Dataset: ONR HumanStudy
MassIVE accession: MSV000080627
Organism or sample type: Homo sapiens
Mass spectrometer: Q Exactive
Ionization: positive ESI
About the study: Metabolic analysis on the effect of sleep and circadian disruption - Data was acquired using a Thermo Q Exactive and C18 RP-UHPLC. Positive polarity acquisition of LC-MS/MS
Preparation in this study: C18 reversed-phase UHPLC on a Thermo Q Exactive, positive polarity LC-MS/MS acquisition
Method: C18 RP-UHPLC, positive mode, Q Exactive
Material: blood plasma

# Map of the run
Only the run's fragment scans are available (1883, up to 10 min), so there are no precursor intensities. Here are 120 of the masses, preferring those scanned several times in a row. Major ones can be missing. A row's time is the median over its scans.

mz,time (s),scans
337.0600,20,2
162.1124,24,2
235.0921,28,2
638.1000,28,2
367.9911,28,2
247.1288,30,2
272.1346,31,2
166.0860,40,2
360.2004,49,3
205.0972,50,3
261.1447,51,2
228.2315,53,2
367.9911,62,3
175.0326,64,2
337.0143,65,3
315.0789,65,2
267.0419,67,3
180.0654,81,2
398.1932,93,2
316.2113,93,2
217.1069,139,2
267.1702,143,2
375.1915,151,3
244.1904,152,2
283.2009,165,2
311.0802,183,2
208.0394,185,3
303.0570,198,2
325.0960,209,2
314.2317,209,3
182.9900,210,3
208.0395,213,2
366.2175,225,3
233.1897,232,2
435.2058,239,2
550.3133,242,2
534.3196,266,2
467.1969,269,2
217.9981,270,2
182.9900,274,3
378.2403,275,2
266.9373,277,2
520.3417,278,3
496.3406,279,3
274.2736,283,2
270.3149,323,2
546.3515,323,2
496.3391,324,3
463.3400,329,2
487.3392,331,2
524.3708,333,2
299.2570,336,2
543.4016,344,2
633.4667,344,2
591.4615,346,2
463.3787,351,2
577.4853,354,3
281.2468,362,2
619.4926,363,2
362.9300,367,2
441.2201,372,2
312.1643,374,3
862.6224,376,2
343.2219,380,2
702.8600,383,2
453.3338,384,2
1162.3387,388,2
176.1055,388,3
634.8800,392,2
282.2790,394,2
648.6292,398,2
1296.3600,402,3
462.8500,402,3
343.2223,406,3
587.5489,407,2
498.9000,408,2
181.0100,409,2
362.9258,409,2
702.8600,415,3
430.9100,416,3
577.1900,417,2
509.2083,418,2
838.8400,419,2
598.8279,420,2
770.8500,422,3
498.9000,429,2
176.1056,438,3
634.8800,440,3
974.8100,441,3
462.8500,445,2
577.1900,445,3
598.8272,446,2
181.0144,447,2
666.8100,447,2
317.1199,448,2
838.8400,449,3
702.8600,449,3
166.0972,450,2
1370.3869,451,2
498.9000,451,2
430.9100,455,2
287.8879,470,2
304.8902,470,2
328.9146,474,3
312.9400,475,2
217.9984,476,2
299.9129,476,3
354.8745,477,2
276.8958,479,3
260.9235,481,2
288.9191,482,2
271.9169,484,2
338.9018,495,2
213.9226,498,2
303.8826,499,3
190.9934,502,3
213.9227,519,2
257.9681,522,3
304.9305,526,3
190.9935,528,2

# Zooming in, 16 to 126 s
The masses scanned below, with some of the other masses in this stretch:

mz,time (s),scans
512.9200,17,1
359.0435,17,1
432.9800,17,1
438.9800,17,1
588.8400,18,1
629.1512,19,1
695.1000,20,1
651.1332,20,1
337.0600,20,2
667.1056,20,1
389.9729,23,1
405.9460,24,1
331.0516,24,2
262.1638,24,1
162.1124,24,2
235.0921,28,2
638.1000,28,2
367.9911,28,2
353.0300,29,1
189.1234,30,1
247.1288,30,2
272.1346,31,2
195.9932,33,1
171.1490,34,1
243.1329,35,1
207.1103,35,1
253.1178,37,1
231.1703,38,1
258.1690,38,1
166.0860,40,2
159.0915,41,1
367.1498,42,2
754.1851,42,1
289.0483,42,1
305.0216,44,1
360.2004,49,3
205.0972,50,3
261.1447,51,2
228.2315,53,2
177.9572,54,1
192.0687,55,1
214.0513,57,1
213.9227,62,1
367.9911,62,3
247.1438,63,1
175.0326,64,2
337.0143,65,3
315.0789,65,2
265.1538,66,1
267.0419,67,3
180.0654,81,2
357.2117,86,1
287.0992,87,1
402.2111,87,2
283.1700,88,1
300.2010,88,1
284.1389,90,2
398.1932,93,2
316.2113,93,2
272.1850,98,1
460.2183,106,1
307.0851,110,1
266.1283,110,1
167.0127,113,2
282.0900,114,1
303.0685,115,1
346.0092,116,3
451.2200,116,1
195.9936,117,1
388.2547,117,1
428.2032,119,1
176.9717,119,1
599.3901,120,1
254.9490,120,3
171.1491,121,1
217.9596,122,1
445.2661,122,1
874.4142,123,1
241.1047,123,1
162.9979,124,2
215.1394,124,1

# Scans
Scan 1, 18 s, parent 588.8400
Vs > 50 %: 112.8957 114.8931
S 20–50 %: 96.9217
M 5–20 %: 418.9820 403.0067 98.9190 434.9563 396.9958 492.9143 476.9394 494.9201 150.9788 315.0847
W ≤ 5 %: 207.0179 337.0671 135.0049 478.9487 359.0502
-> Reads as inorganic or metal-containing ion.

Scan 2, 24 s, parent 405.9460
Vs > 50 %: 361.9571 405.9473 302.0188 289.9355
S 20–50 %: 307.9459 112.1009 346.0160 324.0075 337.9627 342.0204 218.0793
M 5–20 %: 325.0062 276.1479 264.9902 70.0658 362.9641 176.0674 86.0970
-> Precursor loses CO2 to 361.9571. By mass alone: 86.0970 C5H12N+, 70.0658 C4H8N+.

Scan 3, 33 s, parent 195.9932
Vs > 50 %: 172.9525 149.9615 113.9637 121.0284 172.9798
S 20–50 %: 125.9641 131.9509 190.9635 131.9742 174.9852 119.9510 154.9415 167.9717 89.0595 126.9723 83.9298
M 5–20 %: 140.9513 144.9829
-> Reads as inorganic or metal-containing ion.

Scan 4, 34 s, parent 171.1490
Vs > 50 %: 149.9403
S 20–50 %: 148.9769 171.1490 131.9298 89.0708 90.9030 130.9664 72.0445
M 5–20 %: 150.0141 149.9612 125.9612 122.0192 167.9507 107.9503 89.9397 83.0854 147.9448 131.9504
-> Composition C9H19N2O+; not identified further. This scan alone may not settle the call. Much of the strong signal is not assigned to this ion.

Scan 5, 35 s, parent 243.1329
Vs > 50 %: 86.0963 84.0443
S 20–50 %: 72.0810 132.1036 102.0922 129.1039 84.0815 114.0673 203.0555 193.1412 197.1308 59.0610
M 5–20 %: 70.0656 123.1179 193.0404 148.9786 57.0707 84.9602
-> Tentative composition C11H19N2O4+. Class: Carboxylic acids and derivatives.
Assigned peaks: m/z 102.0922 C5H12NO+; m/z 86.0963 C5H12N+; m/z 84.0815 C5H10N+; m/z 84.0443 C4H6NO+; m/z 72.0810 C4H10N+; m/z 70.0656 C4H8N+; m/z 59.0610 C2H7N2+; m/z 57.0707 C4H9+

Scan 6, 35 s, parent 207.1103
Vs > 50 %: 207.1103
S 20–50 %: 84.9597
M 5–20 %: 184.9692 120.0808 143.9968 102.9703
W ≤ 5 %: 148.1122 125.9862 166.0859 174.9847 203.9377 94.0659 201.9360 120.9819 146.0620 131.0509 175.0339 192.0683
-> Tentative composition C9H16N2NaO2+. This ion alone may not settle the call.

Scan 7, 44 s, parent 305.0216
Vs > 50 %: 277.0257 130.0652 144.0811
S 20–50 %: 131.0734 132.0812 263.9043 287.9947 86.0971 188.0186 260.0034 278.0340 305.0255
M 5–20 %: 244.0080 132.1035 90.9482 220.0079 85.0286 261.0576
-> Likely iron adduct ion: FeC12H13N2O4+.

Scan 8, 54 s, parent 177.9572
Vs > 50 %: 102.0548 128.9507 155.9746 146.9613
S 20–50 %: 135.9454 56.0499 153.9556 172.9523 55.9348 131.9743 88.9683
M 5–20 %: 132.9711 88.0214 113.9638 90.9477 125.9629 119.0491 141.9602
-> Reads as inorganic or metal-containing ion.

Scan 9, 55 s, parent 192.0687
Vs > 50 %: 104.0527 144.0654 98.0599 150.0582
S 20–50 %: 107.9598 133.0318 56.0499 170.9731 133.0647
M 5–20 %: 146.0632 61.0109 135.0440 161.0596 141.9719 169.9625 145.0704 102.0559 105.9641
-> [M+H]+ of C7H13NO3S. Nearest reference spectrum N-acetyl-dl-methionine, CSCCC(N=C(C)O)C(=O)O; the fit is partial, so an isomer is as likely. Ambiguous: CCCC(=O)NC(CS)C(=O)O fits too. Belongs to Organic acids and derivatives / Carboxylic acids and derivatives.
Assigned peaks: m/z 150.0582 C5H12NO2S+ (C2H2O lost); m/z 146.0632 C6H12NOS+ (CH2O2 lost); m/z 144.0654 C6H10NO3+ (CH4S lost); m/z 133.0318 C5H9O2S+ (C2H5NO lost); m/z 104.0527 C4H10NS+ (C3H4O3 lost); m/z 102.0559 C4H8NO2+ (C3H6OS lost); m/z 98.0599 C5H8NO+ (C2H6O2S lost); m/z 61.0109 C2H5S+; m/z 56.0499 C3H6N+

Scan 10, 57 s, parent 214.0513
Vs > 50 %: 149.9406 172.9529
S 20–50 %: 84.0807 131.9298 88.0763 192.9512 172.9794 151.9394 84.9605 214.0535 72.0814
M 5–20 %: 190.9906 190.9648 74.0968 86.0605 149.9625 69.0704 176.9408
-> Appears at about the same time as scan 9, and the two masses fit one molecule, C7H13NO3S, as [M+H]+ there and [M+Na]+ here. That would make the ion C7H13NNaO3S+.

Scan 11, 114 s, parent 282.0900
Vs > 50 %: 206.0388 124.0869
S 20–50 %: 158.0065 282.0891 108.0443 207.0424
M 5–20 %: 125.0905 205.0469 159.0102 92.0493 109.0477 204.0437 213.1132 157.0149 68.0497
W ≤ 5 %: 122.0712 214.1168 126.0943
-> Candidate ion formulas, none certain: C12H16N3O3S+ 0.56. If right, neutral C12H15N3O3S, [M+H]+. Assuming C12H16N3O3S+: assigned ions: 206.0388 C9H8N3OS+, 204.0437 C6H10N3O3S+, 124.0869 C6H10N3+, 122.0712 C6H8N3+, 108.0443 C6H6NO+, 92.0493 C6H6N+, 68.0497 C4H6N+.

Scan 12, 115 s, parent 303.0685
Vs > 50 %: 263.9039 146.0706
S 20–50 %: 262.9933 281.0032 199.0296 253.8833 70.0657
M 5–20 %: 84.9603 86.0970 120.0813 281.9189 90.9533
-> By mass alone: 146.0706 C8H8N3+, 86.0970 C5H12N+, 70.0657 C4H8N+. Often a marker: 86.0970 (leucine or isoleucine immonium), 70.0657 (proline immonium); isomers are possible.

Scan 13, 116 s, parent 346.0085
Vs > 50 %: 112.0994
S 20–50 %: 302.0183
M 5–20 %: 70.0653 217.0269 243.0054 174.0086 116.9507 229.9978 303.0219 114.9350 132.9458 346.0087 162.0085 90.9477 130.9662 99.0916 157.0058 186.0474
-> Precursor loses CO2 to 302.0183. By mass alone: 99.0916 C5H11N2+, 70.0653 C4H8N+. Often a marker: 70.0653 (proline immonium); isomers are possible.

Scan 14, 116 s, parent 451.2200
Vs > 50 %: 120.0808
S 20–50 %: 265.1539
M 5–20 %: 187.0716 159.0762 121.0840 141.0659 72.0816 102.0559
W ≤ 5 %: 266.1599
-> By mass alone: 159.0762 C6H11N2O3+, 120.0808 C8H10N+, 102.0559 C4H8NO2+, 72.0816 C4H10N+. Often a marker: 120.0808 (phenylalanine immonium); isomers are possible.

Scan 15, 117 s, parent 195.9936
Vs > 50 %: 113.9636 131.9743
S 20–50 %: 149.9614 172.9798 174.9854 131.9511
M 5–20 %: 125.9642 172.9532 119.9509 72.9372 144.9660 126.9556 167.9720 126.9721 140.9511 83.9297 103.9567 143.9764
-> Reads as inorganic or metal-containing ion.

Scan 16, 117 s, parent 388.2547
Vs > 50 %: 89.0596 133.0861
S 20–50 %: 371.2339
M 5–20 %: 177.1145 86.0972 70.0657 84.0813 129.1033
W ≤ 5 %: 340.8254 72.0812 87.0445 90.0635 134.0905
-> Likely Octaethylene glycol, OCCOCCOCCOCCOCCOCCOCCOCCO (C16H34O9, [M+NH4]+). Class: Organooxygen compounds.
Assigned peaks: m/z 177.1145 C11H15NO+•; m/z 133.0861 C6H13O3+ (*CCOCCOCCO); m/z 89.0596 C4H9O2+ (*CCOCCO)
Chance of each structure for C16H34O9 [M+NH4]+: 0.90 Octaethylene glycol, OCCOCCOCCOCCOCCOCCOCCOCCO; 0.10 something else

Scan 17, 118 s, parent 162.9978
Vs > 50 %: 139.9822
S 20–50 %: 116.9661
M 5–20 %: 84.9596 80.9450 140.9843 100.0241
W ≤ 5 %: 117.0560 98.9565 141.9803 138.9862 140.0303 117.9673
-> Reads as inorganic or metal-containing ion.

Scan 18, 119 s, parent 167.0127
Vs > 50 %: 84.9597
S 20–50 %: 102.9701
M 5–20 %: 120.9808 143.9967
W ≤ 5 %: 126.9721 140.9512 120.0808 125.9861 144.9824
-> Reads as inorganic or metal-containing ion.

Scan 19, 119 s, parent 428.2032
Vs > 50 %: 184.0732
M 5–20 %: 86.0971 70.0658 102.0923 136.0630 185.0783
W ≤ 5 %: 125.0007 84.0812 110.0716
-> A weak lead: LPC 9:1;O2, C17H34NO9P, [M+H]+.
Assigned peaks: m/z 184.0732 C5H15NO4P+; m/z 125.0007 C2H6O4P+; m/z 102.0923 C5H12NO+; m/z 86.0971 C5H12N+; m/z 70.0658 C4H8N+

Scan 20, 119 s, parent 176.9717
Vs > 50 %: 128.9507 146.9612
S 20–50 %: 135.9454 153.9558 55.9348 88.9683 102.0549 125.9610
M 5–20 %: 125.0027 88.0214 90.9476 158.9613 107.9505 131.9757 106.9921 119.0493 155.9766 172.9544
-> Reads as inorganic or metal-containing ion.

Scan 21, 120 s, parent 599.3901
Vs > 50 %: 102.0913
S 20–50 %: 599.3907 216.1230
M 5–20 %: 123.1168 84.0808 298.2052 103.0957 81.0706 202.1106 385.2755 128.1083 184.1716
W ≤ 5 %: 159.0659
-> By mass alone: 123.1168 C9H15+, 84.0808 C5H10N+, 81.0706 C6H9+.

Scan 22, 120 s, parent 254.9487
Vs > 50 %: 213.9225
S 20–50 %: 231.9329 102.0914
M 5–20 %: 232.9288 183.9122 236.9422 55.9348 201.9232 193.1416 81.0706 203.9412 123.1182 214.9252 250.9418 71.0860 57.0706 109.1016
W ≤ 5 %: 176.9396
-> Reads as inorganic or metal-containing ion. This scan alone may not settle the call.

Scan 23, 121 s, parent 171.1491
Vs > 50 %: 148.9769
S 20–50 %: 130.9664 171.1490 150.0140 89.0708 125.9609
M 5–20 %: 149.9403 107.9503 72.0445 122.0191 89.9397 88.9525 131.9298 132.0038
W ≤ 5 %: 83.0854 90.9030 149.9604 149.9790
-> Tentative composition C9H19N2O+. This scan alone may not settle the call. Much of the strong signal is not assigned to this ion.

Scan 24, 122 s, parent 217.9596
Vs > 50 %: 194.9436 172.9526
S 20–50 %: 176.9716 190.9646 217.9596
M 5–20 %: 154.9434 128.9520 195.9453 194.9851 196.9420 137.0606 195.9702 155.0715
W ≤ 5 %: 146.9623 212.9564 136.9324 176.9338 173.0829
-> Reads as inorganic or metal-containing ion.

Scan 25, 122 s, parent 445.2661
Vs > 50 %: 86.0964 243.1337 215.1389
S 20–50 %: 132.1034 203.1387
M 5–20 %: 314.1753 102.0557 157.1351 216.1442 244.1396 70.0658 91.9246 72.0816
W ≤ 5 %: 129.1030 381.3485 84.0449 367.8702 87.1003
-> C20H37N4O7+; most likely C20H36N4O7 as [M+H]+. No structure assigned.
Assigned peaks: m/z 314.1753 C19H24NO3+; m/z 243.1337 C11H19N2O4+; m/z 215.1389 C10H19N2O3+; m/z 203.1387 C9H19N2O3+; m/z 102.0557 C4H8NO2+; m/z 86.0964 C5H12N+; m/z 72.0816 C4H10N+; m/z 70.0658 C4H8N+
Chance of each structure for C20H36N4O7 [M+H]+: 0.10 CCC(C)C(NC(=O)C(C)NC(=O)C(CCC(=O)O)NC(=O)C(N)CC(C)C)C(=O)O (in silico); 0.90 something else

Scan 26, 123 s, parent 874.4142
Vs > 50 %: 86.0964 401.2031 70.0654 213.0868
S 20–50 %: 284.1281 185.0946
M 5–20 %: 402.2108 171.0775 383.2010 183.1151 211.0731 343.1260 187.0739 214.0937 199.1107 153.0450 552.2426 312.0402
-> C36H60N9O16+; most likely C36H59N9O16 as [M+H]+. No structure assigned.
Assigned peaks: m/z 284.1281 C17H18NO3+; m/z 214.0937 C7H12N5O3+; m/z 213.0868 C9H13N2O4+; m/z 211.0731 C10H7N6+; m/z 199.1107 C14H15O+; m/z 185.0946 C11H11N3+•; m/z 86.0964 C5H12N+; m/z 70.0654 C4H8N+

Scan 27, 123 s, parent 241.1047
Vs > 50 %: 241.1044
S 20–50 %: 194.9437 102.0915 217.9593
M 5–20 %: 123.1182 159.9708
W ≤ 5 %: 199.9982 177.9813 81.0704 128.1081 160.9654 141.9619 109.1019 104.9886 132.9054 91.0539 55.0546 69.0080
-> Tentative composition C10H18NaO5+. This ion alone may not settle the call.

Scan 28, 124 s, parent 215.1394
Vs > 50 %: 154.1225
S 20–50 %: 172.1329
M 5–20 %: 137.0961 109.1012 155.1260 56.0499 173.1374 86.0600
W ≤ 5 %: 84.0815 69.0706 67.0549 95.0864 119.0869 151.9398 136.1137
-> Likely Dethiobiotin, CC1NC(=O)NC1CCCCCC(=O)O (C10H18N2O3, [M+H]+).
Assigned peaks: m/z 172.1329 C9H18NO2+ (HNCO lost); m/z 154.1225 C9H16NO+ (CH3NO2 lost); m/z 137.0961 C9H13O+ (CH6N2O2 lost); m/z 109.1012 C8H13+; m/z 95.0864 C7H11+; m/z 86.0600 C4H8NO+; m/z 84.0815 C5H10N+; m/z 69.0706 C5H9+; m/z 67.0549 C5H7+; m/z 56.0499 C3H6N+
Chance of each structure for C10H18N2O3 [M+H]+: 0.78 Dethiobiotin, CC1NC(=O)NC1CCCCCC(=O)O; 0.22 something else

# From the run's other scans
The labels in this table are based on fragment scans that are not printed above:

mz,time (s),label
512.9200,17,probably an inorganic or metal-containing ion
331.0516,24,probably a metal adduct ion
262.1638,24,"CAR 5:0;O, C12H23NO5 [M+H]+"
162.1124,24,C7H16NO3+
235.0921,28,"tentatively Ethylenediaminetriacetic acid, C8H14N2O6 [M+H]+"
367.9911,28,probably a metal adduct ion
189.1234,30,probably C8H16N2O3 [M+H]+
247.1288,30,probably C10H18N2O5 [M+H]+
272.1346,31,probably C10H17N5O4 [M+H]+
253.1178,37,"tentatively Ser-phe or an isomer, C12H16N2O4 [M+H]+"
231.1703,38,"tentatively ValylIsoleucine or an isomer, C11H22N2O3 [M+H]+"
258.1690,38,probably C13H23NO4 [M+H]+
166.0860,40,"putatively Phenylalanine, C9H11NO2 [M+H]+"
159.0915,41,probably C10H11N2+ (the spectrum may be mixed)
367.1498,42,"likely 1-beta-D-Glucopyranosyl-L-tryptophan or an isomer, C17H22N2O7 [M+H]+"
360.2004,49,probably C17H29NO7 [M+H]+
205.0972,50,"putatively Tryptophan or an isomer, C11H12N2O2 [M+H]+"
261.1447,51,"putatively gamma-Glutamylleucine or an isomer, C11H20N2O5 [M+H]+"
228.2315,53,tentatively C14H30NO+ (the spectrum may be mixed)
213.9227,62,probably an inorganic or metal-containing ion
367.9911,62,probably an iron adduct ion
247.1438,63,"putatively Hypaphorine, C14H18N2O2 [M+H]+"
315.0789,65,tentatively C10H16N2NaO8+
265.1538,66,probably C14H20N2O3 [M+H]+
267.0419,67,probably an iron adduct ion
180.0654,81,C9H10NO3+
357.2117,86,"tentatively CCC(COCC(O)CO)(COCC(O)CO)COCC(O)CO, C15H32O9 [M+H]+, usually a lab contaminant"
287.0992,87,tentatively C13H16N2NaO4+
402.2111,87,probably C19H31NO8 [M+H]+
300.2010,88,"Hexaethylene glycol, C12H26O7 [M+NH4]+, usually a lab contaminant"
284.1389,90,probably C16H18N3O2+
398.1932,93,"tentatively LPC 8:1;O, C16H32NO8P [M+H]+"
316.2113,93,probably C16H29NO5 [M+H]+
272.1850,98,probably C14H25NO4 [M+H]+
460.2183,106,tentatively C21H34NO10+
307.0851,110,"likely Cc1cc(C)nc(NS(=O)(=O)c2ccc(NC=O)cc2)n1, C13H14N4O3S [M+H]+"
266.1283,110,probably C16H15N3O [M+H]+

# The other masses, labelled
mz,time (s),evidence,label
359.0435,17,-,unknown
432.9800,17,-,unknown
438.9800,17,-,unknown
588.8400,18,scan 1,probably an inorganic or metal-containing ion
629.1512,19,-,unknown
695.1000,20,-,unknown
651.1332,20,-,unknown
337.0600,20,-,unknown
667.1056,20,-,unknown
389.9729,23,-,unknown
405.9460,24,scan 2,unknown
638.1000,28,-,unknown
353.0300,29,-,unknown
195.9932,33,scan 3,probably an inorganic or metal-containing ion
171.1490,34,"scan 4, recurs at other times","probably C9H19N2O+ (the spectrum may be mixed) (perhaps background, or a peak's tail)"
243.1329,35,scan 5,tentatively C11H19N2O4+
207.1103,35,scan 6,tentatively C9H16N2NaO2+
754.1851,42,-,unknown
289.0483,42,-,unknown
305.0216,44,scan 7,probably an iron adduct ion
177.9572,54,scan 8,probably an inorganic or metal-containing ion
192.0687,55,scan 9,"tentatively N-acetyl-dl-methionine or an isomer, C7H13NO3S [M+H]+"
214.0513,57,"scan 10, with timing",probably [M+Na]+ of the molecule that gives 192.0687 (tentatively N-acetyl-dl-methionine or an isomer)
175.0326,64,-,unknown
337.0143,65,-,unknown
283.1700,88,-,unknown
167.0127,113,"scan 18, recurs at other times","probably an inorganic or metal-containing ion (perhaps background, or a peak's tail)"
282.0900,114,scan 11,unknown
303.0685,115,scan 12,unknown
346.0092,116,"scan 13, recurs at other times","unknown (perhaps background, or a peak's tail)"
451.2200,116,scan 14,unknown
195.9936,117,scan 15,probably an inorganic or metal-containing ion
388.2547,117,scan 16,"likely Octaethylene glycol, C16H34O9 [M+NH4]+, usually a lab contaminant"
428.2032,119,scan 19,"tentatively LPC 9:1;O2, C17H34NO9P [M+H]+"
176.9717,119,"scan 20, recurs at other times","probably an inorganic or metal-containing ion (perhaps background, or a peak's tail)"
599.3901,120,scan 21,unknown
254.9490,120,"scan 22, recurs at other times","probably an inorganic or metal-containing ion (perhaps background, or a peak's tail)"
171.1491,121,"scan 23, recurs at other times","tentatively C9H19N2O+ (the spectrum may be mixed) (perhaps background, or a peak's tail)"
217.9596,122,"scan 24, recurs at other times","probably an inorganic or metal-containing ion (perhaps background, or a peak's tail)"
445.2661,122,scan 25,probably C20H36N4O7 [M+H]+
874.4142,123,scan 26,probably C36H59N9O16 [M+H]+
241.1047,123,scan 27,tentatively C10H18NaO5+
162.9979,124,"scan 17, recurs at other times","probably an inorganic or metal-containing ion (perhaps background, or a peak's tail)"
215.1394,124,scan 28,"likely Dethiobiotin, C10H18N2O3 [M+H]+"

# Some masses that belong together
- At 55 s, 2 masses probably come from one molecule, tentatively N-acetyl-dl-methionine or an isomer (C7H13NO3S): 192.0687 [M+H]+ and 214.0513 [M+Na]+.